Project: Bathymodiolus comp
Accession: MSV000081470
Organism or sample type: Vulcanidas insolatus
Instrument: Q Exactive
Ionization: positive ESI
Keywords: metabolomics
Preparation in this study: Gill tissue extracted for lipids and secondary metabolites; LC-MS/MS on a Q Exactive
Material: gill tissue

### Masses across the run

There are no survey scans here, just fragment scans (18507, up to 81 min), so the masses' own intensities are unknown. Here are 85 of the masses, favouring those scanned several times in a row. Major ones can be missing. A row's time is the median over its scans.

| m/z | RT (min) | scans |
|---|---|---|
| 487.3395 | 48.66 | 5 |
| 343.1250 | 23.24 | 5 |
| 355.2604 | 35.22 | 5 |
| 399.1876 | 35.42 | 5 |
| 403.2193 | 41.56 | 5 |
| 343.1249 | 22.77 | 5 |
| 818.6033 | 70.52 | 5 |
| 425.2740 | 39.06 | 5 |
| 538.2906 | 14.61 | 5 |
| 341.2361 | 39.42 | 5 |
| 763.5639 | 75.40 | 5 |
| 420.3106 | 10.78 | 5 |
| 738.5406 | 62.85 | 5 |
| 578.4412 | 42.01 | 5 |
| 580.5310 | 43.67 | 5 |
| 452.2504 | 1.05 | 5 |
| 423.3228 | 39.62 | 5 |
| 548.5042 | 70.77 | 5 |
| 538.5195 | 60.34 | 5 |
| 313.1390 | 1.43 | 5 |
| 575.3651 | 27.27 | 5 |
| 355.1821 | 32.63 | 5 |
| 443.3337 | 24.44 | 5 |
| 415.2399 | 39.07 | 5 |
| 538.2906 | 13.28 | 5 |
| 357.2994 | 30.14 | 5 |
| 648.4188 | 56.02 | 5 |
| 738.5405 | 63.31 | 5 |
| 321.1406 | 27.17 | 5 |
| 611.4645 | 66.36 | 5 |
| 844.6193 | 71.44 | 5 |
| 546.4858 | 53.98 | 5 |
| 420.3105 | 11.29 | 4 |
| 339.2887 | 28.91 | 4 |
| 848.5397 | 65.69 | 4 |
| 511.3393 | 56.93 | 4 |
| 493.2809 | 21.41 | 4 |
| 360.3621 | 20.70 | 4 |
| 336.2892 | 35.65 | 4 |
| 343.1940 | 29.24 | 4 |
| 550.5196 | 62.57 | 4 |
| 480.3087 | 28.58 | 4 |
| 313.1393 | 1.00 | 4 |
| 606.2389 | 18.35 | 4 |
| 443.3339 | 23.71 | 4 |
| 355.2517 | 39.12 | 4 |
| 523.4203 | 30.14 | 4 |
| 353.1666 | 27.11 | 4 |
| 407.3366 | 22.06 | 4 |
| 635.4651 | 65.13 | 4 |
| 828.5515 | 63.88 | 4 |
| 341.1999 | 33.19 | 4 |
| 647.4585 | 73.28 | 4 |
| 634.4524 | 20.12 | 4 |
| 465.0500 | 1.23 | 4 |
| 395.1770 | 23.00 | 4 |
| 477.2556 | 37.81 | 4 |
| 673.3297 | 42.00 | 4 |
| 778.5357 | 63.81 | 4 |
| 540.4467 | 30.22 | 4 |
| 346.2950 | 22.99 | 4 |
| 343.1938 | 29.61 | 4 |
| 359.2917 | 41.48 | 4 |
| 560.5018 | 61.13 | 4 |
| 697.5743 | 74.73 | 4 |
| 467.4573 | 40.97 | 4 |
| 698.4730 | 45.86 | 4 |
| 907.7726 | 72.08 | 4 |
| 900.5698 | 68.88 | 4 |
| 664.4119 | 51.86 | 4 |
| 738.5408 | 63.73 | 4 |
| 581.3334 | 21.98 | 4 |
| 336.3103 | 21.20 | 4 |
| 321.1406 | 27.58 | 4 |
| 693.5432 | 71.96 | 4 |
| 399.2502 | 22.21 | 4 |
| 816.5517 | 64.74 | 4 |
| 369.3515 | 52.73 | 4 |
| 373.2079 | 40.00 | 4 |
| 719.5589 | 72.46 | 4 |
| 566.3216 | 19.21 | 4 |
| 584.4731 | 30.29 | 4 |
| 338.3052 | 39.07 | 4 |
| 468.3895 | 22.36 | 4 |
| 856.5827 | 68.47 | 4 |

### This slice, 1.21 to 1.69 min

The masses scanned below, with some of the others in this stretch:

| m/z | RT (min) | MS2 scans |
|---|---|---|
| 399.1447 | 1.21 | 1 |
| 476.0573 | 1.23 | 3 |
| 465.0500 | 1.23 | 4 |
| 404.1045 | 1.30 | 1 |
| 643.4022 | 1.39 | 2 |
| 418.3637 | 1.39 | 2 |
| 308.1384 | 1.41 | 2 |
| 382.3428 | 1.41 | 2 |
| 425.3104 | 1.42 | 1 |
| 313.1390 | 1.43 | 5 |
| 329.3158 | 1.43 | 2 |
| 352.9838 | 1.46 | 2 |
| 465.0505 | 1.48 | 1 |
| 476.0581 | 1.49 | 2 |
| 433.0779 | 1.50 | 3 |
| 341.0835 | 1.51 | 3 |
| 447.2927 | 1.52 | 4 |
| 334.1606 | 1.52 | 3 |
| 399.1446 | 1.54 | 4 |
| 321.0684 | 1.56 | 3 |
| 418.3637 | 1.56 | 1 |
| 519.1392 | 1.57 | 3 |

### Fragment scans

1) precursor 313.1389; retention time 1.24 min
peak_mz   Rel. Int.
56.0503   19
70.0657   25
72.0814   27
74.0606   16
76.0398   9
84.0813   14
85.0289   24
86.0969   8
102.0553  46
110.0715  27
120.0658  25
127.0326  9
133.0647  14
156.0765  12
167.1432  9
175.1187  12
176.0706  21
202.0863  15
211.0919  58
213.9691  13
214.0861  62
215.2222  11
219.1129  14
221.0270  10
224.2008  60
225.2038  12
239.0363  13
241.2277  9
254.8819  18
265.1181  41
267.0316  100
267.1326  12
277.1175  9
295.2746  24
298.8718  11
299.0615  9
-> Best ion formula, uncertain: C14H21N2O6+. The call may need more than this one scan.

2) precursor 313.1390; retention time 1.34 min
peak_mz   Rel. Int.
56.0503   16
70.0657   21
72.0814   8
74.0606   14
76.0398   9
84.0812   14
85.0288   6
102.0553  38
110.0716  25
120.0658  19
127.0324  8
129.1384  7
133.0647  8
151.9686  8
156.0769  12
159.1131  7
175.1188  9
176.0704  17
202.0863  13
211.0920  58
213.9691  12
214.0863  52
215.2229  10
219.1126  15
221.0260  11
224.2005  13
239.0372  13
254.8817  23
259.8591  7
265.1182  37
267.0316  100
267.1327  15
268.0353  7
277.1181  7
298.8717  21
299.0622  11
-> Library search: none. No formula scored well. Low-mass fragments fit 159.1131 C7H15N2O2+, 156.0769 C6H10N3O2+, 120.0658 C4H10NO3+, 110.0716 C5H8N3+, 102.0553 C4H8NO2+, 85.0288 C4H5O2+, 84.0812 C5H10N+, 76.0398 C2H6NO2+, 74.0606 C3H8NO+, 72.0814 C4H10N+, 70.0657 C4H8N+. Commonly read as 110.0716 (histidine immonium), 70.0657 (proline immonium), though other structures fit.

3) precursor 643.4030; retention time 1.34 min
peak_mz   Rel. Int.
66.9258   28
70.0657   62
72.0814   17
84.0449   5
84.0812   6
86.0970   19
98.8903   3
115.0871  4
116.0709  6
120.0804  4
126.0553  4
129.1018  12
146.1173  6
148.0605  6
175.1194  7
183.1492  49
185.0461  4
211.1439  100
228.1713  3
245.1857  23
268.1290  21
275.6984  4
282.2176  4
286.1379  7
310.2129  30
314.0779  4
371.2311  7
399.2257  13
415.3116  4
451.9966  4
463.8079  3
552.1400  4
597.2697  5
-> Ion C30H55N6O9+, likely [M+H]+ of C30H54N6O9; structure open. Class: Polypeptides.
Peaks: 70.0657 C4H8N+ | 72.0814 C4H10N+ | 84.0449 C4H6NO+ | 84.0812 C5H10N+ | 86.0970 C5H12N+ | 116.0709 C5H10NO2+ | 129.1018 C6H13N2O+ | 146.1173 C7H16NO2+ | 148.0605 C5H10NO4+ | 175.1194 C6H15N4O2+ | 183.1492 C10H19N2O+ | 211.1439 C11H19N2O2+ | 268.1290 C10H16N6O3+• | 282.2176 C15H28N3O2+ | 310.2129 C16H28N3O3+ | 399.2257 C18H31N4O6+

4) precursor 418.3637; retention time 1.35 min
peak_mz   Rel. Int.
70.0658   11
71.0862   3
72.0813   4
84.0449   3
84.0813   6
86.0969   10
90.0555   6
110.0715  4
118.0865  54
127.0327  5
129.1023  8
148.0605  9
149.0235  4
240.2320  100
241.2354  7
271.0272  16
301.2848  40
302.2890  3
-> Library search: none. No formula scored well. Low-mass fragments fit 129.1023 C6H13N2O+, 118.0865 C5H12NO2+, 90.0555 C3H8NO2+, 86.0969 C5H12N+, 84.0813 C5H10N+, 70.0658 C4H8N+.

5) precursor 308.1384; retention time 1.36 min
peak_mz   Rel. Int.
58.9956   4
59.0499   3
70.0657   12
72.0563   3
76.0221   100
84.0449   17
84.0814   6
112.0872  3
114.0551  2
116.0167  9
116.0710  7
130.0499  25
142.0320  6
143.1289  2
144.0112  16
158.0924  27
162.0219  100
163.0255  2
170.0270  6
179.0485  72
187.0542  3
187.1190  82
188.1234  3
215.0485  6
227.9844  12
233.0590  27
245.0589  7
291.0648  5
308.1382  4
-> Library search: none. Candidate ion formulas, none certain: C10H22N5O4S+ 0.30. Low-mass fragments fit 158.0924 C6H12N3O2+, 130.0499 C5H8NO3+, 116.0710 C5H10NO2+, 84.0814 C5H10N+, 84.0449 C4H6NO+, 70.0657 C4H8N+. Commonly read as 84.0449 (glutamate or glutamine fragment), though other structures fit.

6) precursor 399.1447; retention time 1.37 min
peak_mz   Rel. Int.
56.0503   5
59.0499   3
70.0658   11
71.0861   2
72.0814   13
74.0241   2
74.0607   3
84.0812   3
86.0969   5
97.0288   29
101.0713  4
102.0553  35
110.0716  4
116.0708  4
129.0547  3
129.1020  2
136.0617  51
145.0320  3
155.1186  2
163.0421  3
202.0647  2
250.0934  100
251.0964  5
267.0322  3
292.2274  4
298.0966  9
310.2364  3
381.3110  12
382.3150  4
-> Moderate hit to S-adenosyl-L-methionine, C(CC(N)C(=O)[O-])[S+](C)CC1OC(n2cnc3c(N)ncnc32)C(O)C1O; C15H22N6O5S as [M+H]+. The formula is firmer than the structure.
Peaks: 56.0503 C3H6N+ | 74.0241 C2H4NO2+ | 74.0607 C3H8NO+ | 97.0288 C5H5O2+ | 102.0553 C4H8NO2+ | 145.0320 C6H9O2S+ | 250.0934 C10H12N5O3+

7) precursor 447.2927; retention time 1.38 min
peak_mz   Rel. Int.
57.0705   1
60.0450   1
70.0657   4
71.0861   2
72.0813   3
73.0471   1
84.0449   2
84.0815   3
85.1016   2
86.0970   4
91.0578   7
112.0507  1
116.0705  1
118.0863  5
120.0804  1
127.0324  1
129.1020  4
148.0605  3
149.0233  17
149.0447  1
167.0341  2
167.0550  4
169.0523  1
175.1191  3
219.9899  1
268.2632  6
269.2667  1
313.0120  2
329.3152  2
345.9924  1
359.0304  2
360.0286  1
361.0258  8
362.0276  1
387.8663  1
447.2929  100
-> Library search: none. No formula scored well. Low-mass fragments fit 118.0863 C5H12NO2+, 116.0705 C5H10NO2+, 86.0970 C5H12N+, 85.1016 C6H13+, 84.0815 C5H10N+, 84.0449 C4H6NO+, 72.0813 C4H10N+, 71.0861 C5H11+, 70.0657 C4H8N+. Commonly read as 86.0970 (leucine or isoleucine immonium), 84.0815 (lysine or pipecolate immonium), 70.0657 (proline immonium), though other structures fit.

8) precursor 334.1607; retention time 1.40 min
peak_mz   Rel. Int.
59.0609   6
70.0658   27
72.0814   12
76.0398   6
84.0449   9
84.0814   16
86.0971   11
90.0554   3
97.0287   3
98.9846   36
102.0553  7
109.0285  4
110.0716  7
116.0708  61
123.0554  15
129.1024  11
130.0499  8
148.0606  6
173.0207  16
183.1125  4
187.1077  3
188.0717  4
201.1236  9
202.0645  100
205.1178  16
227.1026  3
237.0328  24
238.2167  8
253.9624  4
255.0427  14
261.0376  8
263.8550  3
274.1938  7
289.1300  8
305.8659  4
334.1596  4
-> The ion is C13H24N3O7+. A better scan would help confirm this.

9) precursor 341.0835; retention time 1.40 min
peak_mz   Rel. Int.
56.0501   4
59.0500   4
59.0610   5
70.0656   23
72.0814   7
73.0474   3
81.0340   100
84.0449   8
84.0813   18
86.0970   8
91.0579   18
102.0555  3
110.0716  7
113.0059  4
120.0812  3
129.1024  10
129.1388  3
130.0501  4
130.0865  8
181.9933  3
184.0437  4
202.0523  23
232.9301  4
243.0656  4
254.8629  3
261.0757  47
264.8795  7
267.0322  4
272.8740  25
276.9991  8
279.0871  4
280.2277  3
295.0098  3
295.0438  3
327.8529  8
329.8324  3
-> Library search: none. No formula scored well. Low-mass fragments fit 130.0865 C6H12NO2+, 129.1024 C6H13N2O+, 110.0716 C5H8N3+, 86.0970 C5H12N+, 84.0813 C5H10N+, 84.0449 C4H6NO+, 81.0340 C5H5O+, 72.0814 C4H10N+, 70.0656 C4H8N+, 59.0610 C2H7N2+. Commonly read as 84.0813 (lysine or pipecolate immonium), 70.0656 (proline immonium), though other structures fit.

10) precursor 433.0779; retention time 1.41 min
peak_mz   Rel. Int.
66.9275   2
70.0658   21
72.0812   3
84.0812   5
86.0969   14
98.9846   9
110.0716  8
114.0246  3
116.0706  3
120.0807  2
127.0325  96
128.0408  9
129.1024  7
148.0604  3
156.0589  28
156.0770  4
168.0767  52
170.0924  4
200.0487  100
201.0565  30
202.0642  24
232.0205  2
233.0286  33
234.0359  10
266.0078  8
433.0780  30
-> Ion C14H21N6O4S3+, likely [M+H]+ of C14H20N6O4S3; structure open.
Peaks: 70.0658 C4H8N+ | 84.0812 C5H10N+ | 86.0969 C5H12N+ | 110.0716 C5H8N3+ | 127.0325 C5H7N2S+ | 129.1024 C6H13N2O+ | 156.0589 C6H10N3S+ | 168.0767 C7H10N3O2+ | 200.0487 C7H10N3O2S+ | 202.0642 C7H12N3O2S+ | 433.0780 precursor
Ranked candidates for C14H20N6O4S3 [M+H]+: 0.19 Cn1cnc(SSSc2ncn(C)c2CC(N)C(=O)O)c1CC(N)C(=O)O (in silico) | 0.81 other

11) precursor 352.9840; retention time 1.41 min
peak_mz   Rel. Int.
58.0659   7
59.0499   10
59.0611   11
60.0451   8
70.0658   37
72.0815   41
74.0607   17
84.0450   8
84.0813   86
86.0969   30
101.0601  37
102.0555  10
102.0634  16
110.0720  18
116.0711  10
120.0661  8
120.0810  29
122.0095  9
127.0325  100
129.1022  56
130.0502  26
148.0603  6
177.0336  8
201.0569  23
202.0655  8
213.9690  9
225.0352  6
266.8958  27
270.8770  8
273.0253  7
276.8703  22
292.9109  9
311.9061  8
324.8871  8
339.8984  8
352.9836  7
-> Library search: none. No formula scored well. Low-mass fragments fit 130.0502 C5H8NO3+, 129.1022 C6H13N2O+, 120.0810 C8H10N+, 120.0661 C4H10NO3+, 116.0711 C5H10NO2+, 110.0720 C5H8N3+, 102.0555 C4H8NO2+, 101.0601 C5H9O2+, 86.0969 C5H12N+, 84.0813 C5H10N+, 84.0450 C4H6NO+, 74.0607 C3H8NO+, 72.0815 C4H10N+, 70.0658 C4H8N+, 60.0451 C2H6NO+, 59.0611 C2H7N2+, 59.0499 C3H7O+. Commonly read as 120.0810 (phenylalanine immonium), 110.0720 (histidine immonium), 86.0969 (leucine or isoleucine immonium), though other structures fit.

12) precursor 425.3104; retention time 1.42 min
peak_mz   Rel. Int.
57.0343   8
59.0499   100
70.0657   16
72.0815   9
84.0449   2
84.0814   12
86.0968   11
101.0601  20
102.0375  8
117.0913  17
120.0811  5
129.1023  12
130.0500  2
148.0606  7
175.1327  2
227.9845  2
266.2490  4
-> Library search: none. No formula scored well. Low-mass fragments fit 129.1023 C6H13N2O+, 120.0811 C8H10N+, 117.0913 C6H13O2+, 101.0601 C5H9O2+, 86.0968 C5H12N+, 84.0814 C5H10N+, 72.0815 C4H10N+, 70.0657 C4H8N+. Commonly read as 70.0657 (proline immonium), though other structures fit.

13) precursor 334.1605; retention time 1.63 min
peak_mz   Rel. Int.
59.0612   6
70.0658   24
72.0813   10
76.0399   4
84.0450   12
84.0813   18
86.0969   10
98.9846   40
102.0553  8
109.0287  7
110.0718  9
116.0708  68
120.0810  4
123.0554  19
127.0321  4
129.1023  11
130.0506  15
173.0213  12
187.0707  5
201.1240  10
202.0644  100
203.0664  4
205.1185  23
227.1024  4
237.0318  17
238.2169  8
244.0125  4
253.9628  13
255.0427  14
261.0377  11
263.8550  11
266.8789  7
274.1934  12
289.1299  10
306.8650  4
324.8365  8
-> The ion is C13H24N3O7+. A better scan would help confirm this.

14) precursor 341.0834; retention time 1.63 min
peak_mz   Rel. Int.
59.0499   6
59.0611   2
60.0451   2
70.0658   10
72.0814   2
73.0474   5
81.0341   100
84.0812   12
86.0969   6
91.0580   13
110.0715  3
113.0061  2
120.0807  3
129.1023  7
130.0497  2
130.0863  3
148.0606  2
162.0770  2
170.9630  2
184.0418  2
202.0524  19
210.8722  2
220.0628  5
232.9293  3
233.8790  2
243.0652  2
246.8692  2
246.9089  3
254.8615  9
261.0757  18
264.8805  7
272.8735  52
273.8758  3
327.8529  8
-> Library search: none. No formula scored well. Low-mass fragments fit 129.1023 C6H13N2O+, 86.0969 C5H12N+, 84.0812 C5H10N+, 81.0341 C5H5O+, 70.0658 C4H8N+, 59.0499 C3H7O+.

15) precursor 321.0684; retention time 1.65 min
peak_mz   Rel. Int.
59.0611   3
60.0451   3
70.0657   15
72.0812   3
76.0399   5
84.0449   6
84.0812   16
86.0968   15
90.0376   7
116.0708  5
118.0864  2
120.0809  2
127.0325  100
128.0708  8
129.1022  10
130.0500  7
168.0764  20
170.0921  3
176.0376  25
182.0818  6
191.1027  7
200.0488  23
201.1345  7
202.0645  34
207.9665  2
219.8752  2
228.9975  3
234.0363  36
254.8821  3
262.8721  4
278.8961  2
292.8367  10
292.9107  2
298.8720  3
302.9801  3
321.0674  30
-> Ion C10H17N4O4S2+, likely [M+H]+ of C10H16N4O4S2; structure open.
Peaks: 70.0657 C4H8N+ | 76.0399 C2H6NO2+ | 84.0449 C4H6NO+ | 84.0812 C5H10N+ | 86.0968 C5H12N+ | 90.0376 C3H8NS+ | 116.0708 C5H10NO2+ | 127.0325 C5H7N2S+ | 128.0708 C6H10NO2+ | 129.1022 C6H13N2O+ | 130.0500 C5H8NO3+ | 168.0764 C7H10N3O2+ | 176.0376 C6H10NO3S+ | 182.0818 C9H12NO3+ | 191.1027 C7H15N2O4+ | 200.0488 C7H10N3O2S+ | 201.1345 C8H17N4O2+ | 202.0645 C7H12N3O2S+ | 321.0674 precursor

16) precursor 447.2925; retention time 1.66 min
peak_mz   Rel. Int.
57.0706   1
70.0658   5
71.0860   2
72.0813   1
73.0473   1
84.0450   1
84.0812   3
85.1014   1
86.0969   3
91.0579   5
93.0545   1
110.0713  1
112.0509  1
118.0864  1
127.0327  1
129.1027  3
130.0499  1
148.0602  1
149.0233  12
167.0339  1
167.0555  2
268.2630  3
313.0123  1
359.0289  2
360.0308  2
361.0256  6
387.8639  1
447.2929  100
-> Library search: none. No formula scored well. Low-mass fragments fit 149.0233 C8H5O3+, 130.0499 C5H8NO3+, 129.1027 C6H13N2O+, 118.0864 C5H12NO2+, 110.0713 C5H8N3+, 93.0545 C3H9O3+, 86.0969 C5H12N+, 85.1014 C6H13+, 84.0812 C5H10N+, 84.0450 C4H6NO+, 72.0813 C4H10N+, 71.0860 C5H11+, 70.0658 C4H8N+, 57.0706 C4H9+. Commonly read as 149.0233 (phthalate), 86.0969 (leucine or isoleucine immonium), 84.0812 (lysine or pipecolate immonium), though other structures fit.

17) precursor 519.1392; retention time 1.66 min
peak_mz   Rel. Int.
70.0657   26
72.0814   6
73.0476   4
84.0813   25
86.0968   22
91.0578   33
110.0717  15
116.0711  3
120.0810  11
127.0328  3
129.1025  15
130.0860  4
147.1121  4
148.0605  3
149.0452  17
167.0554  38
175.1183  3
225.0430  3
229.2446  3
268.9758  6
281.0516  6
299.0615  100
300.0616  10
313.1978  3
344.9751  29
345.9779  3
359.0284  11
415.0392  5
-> Likely siloxane background ion.

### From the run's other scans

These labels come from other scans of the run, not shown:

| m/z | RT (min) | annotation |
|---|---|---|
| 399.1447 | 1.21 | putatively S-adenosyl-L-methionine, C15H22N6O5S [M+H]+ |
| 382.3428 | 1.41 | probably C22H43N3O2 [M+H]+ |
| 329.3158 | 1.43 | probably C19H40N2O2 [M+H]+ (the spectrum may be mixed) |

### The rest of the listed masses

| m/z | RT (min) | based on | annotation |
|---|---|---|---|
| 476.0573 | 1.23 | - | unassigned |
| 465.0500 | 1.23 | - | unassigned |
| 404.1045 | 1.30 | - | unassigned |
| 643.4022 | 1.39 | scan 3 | probably C30H54N6O9 [M+H]+ |
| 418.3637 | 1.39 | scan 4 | unassigned |
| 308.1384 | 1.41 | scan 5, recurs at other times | unassigned (perhaps background, or a peak's tail) |
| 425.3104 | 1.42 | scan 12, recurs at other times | unassigned (perhaps background, or a peak's tail) |
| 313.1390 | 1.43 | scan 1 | tentatively C14H21N2O6+ |
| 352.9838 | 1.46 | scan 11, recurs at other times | unassigned (perhaps background, or a peak's tail) |
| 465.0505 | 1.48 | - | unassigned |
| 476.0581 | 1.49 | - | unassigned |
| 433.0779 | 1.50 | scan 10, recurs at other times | probably C14H20N6O4S3 [M+H]+ (perhaps background, or a peak's tail) |
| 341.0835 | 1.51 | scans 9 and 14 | unassigned |
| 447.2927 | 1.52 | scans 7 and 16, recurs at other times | unassigned (perhaps background, or a peak's tail) |
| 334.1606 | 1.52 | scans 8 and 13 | probably C13H24N3O7+ |
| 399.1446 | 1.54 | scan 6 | tentatively S-adenosyl-L-methionine or an isomer, C15H22N6O5S [M+H]+ |
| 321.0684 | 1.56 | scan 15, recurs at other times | probably C10H16N4O4S2 [M+H]+ (perhaps background, or a peak's tail) |
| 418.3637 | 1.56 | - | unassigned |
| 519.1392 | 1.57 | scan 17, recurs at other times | probably a siloxane background ion (perhaps background, or a peak's tail) |